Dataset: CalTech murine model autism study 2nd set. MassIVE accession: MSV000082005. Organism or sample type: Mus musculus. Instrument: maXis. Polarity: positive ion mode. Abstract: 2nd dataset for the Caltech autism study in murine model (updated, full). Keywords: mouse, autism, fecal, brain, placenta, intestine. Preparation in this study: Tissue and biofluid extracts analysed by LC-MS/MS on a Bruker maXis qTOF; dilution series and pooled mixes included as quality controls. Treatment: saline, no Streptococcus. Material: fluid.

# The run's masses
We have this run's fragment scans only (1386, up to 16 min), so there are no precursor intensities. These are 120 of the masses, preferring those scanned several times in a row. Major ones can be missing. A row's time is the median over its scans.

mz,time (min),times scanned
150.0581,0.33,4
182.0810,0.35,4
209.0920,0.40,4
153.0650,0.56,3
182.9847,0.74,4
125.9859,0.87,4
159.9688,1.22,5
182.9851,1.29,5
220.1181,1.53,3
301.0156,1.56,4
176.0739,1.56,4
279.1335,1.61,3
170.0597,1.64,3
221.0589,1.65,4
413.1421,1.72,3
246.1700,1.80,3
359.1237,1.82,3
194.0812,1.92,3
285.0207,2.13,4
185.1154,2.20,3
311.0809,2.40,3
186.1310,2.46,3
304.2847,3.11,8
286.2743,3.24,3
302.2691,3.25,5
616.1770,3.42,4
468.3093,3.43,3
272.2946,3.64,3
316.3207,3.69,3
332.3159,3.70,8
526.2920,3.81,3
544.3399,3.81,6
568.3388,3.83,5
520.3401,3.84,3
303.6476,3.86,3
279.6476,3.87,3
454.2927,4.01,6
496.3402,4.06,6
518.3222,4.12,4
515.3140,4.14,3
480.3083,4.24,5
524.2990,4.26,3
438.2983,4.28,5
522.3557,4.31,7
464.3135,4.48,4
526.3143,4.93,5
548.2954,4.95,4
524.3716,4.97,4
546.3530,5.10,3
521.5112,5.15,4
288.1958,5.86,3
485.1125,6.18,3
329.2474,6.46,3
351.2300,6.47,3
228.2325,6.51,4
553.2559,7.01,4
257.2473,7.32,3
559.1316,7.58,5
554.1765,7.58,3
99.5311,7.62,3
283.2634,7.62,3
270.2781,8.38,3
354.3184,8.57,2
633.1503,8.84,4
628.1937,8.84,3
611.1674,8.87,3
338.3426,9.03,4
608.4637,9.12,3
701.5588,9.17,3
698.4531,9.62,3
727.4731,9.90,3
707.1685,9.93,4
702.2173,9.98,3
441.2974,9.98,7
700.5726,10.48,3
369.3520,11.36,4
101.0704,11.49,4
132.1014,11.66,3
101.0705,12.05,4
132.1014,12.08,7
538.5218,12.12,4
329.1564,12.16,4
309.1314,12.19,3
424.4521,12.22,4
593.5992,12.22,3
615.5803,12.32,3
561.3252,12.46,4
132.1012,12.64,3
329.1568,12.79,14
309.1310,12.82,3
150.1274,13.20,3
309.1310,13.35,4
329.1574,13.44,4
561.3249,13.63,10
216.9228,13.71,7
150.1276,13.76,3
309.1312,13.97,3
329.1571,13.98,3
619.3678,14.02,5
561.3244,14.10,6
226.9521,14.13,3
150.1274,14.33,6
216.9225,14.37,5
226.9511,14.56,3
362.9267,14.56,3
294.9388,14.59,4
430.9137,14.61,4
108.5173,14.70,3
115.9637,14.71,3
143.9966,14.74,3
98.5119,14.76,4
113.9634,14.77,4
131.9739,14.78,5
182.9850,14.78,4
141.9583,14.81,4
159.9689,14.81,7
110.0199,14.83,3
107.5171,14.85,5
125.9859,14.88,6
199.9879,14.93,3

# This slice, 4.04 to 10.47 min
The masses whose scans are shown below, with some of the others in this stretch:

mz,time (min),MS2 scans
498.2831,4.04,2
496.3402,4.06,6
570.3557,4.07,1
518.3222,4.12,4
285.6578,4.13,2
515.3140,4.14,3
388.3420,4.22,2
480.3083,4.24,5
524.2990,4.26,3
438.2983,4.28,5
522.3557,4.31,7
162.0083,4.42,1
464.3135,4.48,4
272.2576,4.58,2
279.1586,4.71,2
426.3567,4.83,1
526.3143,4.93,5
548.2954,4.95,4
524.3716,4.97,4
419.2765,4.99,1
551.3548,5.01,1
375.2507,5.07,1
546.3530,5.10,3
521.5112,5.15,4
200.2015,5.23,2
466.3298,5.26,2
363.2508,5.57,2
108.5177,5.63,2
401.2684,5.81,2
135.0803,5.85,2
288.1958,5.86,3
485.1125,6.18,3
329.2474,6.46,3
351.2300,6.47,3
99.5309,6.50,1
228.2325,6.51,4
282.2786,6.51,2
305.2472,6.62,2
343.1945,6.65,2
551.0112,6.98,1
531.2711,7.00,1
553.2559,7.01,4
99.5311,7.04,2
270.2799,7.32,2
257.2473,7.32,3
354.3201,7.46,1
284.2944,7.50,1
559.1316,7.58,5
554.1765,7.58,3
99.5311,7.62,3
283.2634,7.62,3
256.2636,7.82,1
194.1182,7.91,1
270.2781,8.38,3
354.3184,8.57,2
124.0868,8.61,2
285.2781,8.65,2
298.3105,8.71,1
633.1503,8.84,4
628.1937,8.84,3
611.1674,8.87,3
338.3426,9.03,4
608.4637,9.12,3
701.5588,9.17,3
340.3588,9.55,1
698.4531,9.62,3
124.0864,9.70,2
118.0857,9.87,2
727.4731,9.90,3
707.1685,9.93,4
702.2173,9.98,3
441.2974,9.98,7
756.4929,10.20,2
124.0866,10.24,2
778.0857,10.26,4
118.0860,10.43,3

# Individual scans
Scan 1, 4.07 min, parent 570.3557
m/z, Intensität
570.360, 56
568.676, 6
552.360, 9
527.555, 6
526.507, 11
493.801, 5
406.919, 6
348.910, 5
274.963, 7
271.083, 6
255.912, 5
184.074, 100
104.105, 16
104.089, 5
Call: Likely formula C30H52NO7P ([M+H]+, ion C30H53NO7P+). Likely class: Glycerophospholipids.
Assigned peaks:
- 184.074 = C5H15NO4P+
- 570.360 = C30H53NO7P+ (precursor)

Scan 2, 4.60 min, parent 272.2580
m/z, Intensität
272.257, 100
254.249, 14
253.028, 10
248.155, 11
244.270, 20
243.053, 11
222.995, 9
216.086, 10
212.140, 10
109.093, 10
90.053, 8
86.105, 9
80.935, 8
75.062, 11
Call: Best ion formula, uncertain: C16H34NO2+.

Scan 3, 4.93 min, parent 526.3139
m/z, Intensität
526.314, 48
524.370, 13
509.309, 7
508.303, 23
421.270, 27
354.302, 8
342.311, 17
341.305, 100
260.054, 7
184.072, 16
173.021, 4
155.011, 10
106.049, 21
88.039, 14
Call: Lipid LPS 18:0 (C24H48NO9P, [M+H]+); chains and positions are not fixed.
Assigned peaks:
- 88.039 = C3H6NO2+
- 106.049 = C3H8NO3+
- 155.011 = C3H8O5P+
- 173.021 = C3H10O6P+
- 341.305 = C21H41O3+
- 354.302 = C21H40NO3+
- 421.270 = C21H42O6P+
- 508.303 = C24H47NO8P+ (loss of H2O)
- 526.314 = C24H49NO9P+ (precursor)

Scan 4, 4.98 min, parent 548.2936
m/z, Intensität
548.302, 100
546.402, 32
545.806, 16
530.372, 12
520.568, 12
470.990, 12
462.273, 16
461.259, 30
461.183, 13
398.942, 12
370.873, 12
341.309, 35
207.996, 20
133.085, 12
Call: Elutes with scan 3, and the two masses fit one molecule, C24H48NO9P, as [M+H]+ there and [M+Na]+ here. The ion is then C24H48NNaO9P+.

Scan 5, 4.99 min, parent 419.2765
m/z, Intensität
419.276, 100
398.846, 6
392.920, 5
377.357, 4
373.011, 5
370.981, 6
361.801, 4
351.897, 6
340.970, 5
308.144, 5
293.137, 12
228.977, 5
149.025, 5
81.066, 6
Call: Best ion formula, uncertain: C23H40NaO5+. Another ion of the same compound would help confirm this.

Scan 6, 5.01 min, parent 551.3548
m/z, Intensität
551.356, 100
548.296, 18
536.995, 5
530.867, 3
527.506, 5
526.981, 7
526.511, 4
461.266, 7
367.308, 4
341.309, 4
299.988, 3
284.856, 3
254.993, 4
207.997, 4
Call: Best ion formula, uncertain: C29H52NaO8+. Another ion of the same compound would help confirm this.

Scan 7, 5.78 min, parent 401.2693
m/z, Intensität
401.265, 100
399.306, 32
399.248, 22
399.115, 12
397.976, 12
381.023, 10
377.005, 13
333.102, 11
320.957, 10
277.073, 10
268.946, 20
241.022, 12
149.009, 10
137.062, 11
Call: Best ion formula, uncertain: C23H38NaO4+. Another ion of the same compound would help confirm this.

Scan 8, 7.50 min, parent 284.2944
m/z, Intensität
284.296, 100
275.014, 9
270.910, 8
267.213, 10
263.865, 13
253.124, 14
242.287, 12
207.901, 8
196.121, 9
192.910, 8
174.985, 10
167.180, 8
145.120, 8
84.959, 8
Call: Best ion formula, uncertain: C18H38NO+.

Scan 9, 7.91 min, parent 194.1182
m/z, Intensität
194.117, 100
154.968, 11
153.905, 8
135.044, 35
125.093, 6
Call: Composition C11H16NO2+; not identified further.
Assigned peaks:
- 135.044 = C8H7O2+ (loss of C3H9N)
- 194.117 = C11H16NO2+ (precursor)

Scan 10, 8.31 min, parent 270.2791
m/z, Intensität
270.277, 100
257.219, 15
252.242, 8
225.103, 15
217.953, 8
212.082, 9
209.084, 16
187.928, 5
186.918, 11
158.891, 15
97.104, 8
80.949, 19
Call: Best ion formula, uncertain: C17H36NO+. This scan alone may not settle the call.

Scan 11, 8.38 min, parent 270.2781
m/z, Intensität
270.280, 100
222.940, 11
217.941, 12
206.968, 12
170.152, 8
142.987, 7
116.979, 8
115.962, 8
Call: Best ion formula, uncertain: C17H36NO+. This scan alone may not settle the call.

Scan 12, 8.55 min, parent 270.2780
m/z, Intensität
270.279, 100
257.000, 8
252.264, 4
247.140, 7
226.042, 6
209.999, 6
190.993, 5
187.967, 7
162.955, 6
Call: Best ion formula, uncertain: C17H36NO+. This scan alone may not settle the call.

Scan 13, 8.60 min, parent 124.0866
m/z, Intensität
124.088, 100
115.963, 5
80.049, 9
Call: Likely formula C6H9N3 ([M+H]+, ion C6H10N3+).
Structure candidates for C6H9N3 [M+H]+, most likely first:
- benzene-1,3,5-triamine, Nc1cc(N)cc(N)c1 (14%)
- benzene-1,2,4-triamine, Nc1ccc(N)c(N)c1 (6%)
- benzene-1,2,3-triamine, Nc1cccc(N)c1N (4%)
- other (76%)
Assigned peaks:
- 80.049 = C5H6N+ (loss of CH4N2)
- 124.088 = C6H10N3+ (precursor)

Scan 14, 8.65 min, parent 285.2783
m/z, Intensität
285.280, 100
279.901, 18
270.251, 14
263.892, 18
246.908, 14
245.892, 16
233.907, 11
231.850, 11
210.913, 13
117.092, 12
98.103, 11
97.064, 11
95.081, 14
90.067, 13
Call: Best ion formula, uncertain: C18H37O2+. This scan alone may not settle the call. Some main peaks are unassigned, so the spectrum may be mixed.

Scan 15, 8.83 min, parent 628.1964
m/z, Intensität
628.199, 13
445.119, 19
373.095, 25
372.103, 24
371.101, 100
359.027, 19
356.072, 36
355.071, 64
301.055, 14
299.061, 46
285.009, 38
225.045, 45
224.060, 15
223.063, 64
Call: Reads as siloxane background ion.

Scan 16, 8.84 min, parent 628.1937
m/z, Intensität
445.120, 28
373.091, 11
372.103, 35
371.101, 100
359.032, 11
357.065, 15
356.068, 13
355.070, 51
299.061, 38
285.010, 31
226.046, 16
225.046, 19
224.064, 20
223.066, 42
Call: Reads as siloxane background ion.

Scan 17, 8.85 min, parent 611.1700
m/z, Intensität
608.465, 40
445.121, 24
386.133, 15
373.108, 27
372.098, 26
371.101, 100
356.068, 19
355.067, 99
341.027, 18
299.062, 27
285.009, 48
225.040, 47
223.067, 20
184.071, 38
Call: Best ion formula, uncertain: C21H28N10O10P+. The call may need more than this one scan.

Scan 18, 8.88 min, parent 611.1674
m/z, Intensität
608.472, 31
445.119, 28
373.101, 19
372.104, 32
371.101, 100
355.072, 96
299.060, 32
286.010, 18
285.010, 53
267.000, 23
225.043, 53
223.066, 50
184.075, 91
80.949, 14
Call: No confident match or formula.

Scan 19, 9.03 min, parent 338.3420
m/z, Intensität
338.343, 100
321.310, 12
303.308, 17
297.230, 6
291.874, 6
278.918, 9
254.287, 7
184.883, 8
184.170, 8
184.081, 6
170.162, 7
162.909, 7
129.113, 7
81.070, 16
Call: Best ion formula, uncertain: C22H44NO+.

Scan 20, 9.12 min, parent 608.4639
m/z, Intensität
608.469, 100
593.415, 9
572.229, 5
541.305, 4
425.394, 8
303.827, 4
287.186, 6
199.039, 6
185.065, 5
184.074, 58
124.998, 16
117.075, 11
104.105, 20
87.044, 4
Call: Likely formula C32H66NO7P ([M+H]+, ion C32H67NO7P+). Likely class: Glycerophospholipids.
Assigned peaks:
- 87.044 = C4H7O2+
- 184.074 = C5H15NO4P+
- 608.469 = C32H67NO7P+ (precursor)

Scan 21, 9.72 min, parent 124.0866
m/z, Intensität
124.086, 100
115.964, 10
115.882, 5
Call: Best ion formula, uncertain: C6H10N3+. This scan alone may not settle the call.

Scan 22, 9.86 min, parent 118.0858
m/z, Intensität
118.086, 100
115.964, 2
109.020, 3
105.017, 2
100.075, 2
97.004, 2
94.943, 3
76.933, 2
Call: Best ion formula, uncertain: C5H12NO2+.

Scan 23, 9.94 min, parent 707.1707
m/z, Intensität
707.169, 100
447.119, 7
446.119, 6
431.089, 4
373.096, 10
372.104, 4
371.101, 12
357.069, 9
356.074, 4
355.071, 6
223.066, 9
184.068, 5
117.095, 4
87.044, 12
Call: By mass alone: 87.044 C4H7O2+.

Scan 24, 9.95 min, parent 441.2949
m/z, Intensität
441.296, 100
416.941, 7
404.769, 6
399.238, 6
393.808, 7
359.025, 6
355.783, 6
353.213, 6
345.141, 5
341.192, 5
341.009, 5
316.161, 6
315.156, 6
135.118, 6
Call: Composition C26H42NaO4+; not identified further. Another ion of the same compound would help confirm this.

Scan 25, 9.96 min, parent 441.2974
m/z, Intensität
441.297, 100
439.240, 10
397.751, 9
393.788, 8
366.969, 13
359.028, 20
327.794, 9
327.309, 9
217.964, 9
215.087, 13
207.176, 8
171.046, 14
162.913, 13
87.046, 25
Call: Composition C26H42NaO4+; not identified further. Another ion of the same compound would help confirm this.

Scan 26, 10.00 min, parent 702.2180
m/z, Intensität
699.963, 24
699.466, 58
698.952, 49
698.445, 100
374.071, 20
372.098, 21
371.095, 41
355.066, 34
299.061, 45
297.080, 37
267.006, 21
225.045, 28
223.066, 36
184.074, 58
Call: Reads as siloxane background ion. This scan alone may not settle the call.

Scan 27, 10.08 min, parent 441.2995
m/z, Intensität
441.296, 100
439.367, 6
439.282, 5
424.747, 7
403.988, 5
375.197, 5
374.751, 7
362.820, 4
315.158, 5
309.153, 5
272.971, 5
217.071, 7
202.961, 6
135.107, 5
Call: Best ion formula, uncertain: C26H42NaO4+. Another ion of the same compound would help confirm this.

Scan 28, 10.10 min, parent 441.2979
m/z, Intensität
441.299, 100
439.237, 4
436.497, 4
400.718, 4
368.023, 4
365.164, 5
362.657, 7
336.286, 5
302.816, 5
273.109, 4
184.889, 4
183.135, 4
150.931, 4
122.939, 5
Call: Best ion formula, uncertain: C26H42NaO4+. Another ion of the same compound would help confirm this.

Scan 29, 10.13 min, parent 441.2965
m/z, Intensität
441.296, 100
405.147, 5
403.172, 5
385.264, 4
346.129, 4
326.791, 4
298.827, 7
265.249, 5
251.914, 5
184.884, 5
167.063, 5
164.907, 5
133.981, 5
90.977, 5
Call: Best ion formula, uncertain: C26H42NaO4+. Another ion of the same compound would help confirm this.

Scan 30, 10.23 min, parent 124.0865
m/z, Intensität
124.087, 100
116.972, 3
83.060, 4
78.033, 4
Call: Composition C6H10N3+; not identified further.
Assigned peaks:
- 78.033 = C5H4N+ (loss of CH6N2)
- 83.060 = C4H7N2+ (loss of C2H3N)
- 124.087 = C6H10N3+ (precursor)

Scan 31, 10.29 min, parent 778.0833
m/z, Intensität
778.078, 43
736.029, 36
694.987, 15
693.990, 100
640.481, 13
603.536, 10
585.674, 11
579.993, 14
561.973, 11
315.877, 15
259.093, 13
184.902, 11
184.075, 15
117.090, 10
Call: Unknown.

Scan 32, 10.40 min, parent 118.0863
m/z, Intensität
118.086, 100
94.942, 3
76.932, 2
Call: Best ion formula, uncertain: C5H12NO2+.

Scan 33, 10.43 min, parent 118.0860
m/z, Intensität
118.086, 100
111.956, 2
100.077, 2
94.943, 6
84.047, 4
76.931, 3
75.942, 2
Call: Best ion formula, uncertain: C5H12NO2+.

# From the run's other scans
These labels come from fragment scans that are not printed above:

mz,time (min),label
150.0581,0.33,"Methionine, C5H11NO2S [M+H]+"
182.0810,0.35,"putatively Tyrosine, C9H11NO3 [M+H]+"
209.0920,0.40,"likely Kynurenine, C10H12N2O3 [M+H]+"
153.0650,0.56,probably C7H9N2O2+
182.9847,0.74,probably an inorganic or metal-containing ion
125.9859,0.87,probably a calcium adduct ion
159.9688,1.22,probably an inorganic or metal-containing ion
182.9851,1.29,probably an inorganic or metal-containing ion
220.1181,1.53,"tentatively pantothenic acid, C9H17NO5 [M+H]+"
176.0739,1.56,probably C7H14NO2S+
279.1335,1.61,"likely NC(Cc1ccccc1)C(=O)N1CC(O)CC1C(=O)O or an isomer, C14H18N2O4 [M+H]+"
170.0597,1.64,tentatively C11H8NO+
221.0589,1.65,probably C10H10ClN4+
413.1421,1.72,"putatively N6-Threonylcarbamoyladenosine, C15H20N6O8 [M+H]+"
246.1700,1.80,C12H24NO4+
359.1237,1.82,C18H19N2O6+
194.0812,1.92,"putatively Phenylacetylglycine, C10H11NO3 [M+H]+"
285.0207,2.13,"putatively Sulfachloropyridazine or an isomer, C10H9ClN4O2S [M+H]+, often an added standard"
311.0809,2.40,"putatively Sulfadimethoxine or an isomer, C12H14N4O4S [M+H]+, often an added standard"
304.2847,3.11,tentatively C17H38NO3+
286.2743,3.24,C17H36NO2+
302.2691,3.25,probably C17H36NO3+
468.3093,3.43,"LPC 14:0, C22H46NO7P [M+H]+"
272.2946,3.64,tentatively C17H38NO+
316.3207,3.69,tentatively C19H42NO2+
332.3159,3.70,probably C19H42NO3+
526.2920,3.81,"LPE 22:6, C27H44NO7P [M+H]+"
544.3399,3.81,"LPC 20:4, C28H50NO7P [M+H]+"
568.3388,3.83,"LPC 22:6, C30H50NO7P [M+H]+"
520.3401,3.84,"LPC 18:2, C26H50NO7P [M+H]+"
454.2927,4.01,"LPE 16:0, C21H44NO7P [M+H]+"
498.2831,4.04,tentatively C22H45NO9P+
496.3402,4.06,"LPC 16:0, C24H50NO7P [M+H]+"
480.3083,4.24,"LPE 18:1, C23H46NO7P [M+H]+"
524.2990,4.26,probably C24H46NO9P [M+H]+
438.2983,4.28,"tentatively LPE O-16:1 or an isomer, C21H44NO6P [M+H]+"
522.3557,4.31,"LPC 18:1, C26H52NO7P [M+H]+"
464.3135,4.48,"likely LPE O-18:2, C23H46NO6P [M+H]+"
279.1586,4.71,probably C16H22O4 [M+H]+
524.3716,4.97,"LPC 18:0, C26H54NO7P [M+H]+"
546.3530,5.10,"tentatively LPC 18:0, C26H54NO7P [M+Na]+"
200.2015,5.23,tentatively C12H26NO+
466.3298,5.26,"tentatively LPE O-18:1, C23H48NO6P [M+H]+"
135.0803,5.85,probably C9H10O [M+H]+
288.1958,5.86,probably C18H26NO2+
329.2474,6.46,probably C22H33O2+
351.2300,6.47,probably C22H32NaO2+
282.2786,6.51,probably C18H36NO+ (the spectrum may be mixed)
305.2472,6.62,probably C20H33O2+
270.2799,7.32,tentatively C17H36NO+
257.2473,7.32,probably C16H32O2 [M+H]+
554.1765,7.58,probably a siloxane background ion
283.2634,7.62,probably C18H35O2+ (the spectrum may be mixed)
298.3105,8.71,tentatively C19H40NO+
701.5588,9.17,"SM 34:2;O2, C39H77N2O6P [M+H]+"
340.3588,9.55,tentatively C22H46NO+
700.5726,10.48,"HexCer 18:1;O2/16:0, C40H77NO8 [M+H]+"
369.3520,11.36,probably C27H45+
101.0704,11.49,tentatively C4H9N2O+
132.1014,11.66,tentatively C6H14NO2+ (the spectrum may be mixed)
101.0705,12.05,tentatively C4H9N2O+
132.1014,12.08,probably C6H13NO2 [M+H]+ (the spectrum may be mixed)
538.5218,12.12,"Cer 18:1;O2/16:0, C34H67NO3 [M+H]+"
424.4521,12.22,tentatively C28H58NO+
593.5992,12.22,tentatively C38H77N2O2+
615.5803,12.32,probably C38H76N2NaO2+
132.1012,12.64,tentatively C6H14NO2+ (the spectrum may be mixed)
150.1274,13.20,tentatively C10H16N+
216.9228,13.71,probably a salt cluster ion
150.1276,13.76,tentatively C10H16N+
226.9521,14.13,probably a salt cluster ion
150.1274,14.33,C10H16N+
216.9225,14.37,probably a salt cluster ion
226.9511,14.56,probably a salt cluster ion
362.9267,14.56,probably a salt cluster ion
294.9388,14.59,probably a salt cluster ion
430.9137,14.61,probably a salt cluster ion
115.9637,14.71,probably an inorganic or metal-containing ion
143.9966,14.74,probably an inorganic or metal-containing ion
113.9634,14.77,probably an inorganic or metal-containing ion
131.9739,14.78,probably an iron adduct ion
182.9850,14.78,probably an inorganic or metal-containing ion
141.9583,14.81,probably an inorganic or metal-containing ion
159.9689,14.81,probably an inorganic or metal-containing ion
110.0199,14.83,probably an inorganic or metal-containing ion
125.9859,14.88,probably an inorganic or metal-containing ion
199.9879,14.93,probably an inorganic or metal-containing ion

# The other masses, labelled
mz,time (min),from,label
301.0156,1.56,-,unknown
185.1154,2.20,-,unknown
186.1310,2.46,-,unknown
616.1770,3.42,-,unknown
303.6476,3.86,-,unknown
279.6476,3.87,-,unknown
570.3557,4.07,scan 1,probably C30H52NO7P [M+H]+
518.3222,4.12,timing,probably [M+Na]+ of the molecule that gives 496.3402 (LPC 16:0)
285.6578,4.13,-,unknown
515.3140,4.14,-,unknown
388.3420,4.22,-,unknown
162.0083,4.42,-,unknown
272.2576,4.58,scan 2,tentatively C16H34NO2+
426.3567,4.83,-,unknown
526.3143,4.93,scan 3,"LPS 18:0, C24H48NO9P [M+H]+"
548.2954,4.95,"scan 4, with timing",probably [M+Na]+ of the molecule that gives 526.3143 (LPS 18:0)
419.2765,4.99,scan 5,tentatively C23H40NaO5+
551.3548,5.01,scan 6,tentatively C29H52NaO8+
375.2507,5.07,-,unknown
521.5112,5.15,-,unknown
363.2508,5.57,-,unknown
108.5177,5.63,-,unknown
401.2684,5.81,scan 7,tentatively C23H38NaO4+
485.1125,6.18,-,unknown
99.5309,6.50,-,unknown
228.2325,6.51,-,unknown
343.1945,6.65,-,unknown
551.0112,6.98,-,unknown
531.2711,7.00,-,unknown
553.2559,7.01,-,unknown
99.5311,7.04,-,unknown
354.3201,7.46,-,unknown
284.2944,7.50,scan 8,tentatively C18H38NO+
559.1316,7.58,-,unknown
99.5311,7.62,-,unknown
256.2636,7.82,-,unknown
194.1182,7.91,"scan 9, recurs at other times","C11H16NO2+ (perhaps background, or a peak's tail)"
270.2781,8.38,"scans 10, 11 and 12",tentatively C17H36NO+
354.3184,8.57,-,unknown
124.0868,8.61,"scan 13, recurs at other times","probably C6H9N3 [M+H]+ (perhaps background, or a peak's tail)"
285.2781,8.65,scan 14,tentatively C18H37O2+ (the spectrum may be mixed)
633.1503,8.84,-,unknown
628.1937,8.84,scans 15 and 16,probably a siloxane background ion
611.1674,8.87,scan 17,tentatively C21H28N10O10P+
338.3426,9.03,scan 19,tentatively C22H44NO+
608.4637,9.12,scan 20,probably C32H66NO7P [M+H]+
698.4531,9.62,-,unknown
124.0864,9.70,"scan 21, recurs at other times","tentatively C6H10N3+ (perhaps background, or a peak's tail)"
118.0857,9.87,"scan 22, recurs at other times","tentatively C5H12NO2+ (perhaps background, or a peak's tail)"
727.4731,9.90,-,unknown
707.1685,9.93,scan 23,unknown
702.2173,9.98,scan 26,probably a siloxane background ion
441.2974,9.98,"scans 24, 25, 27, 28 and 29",probably C26H42NaO4+
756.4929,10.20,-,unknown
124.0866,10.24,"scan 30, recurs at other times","C6H10N3+ (perhaps background, or a peak's tail)"
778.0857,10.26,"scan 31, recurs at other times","unknown (perhaps background, or a peak's tail)"
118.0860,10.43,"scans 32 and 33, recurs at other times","tentatively C5H12NO2+ (perhaps background, or a peak's tail)"
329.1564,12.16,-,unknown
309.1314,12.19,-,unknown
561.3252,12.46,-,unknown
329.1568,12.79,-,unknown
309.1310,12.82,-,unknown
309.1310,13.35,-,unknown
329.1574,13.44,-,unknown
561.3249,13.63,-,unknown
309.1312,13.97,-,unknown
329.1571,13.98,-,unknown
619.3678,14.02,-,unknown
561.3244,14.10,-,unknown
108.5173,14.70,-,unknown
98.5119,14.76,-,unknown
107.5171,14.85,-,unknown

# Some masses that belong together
- At 4.06 min, 2 masses probably come from one molecule, LPC 16:0 (C24H50NO7P): 496.3402 [M+H]+ and 518.3222 [M+Na]+.
- At 4.93 min, 2 masses probably come from one molecule, LPS 18:0 (C24H48NO9P): 526.3143 [M+H]+ and 548.2954 [M+Na]+.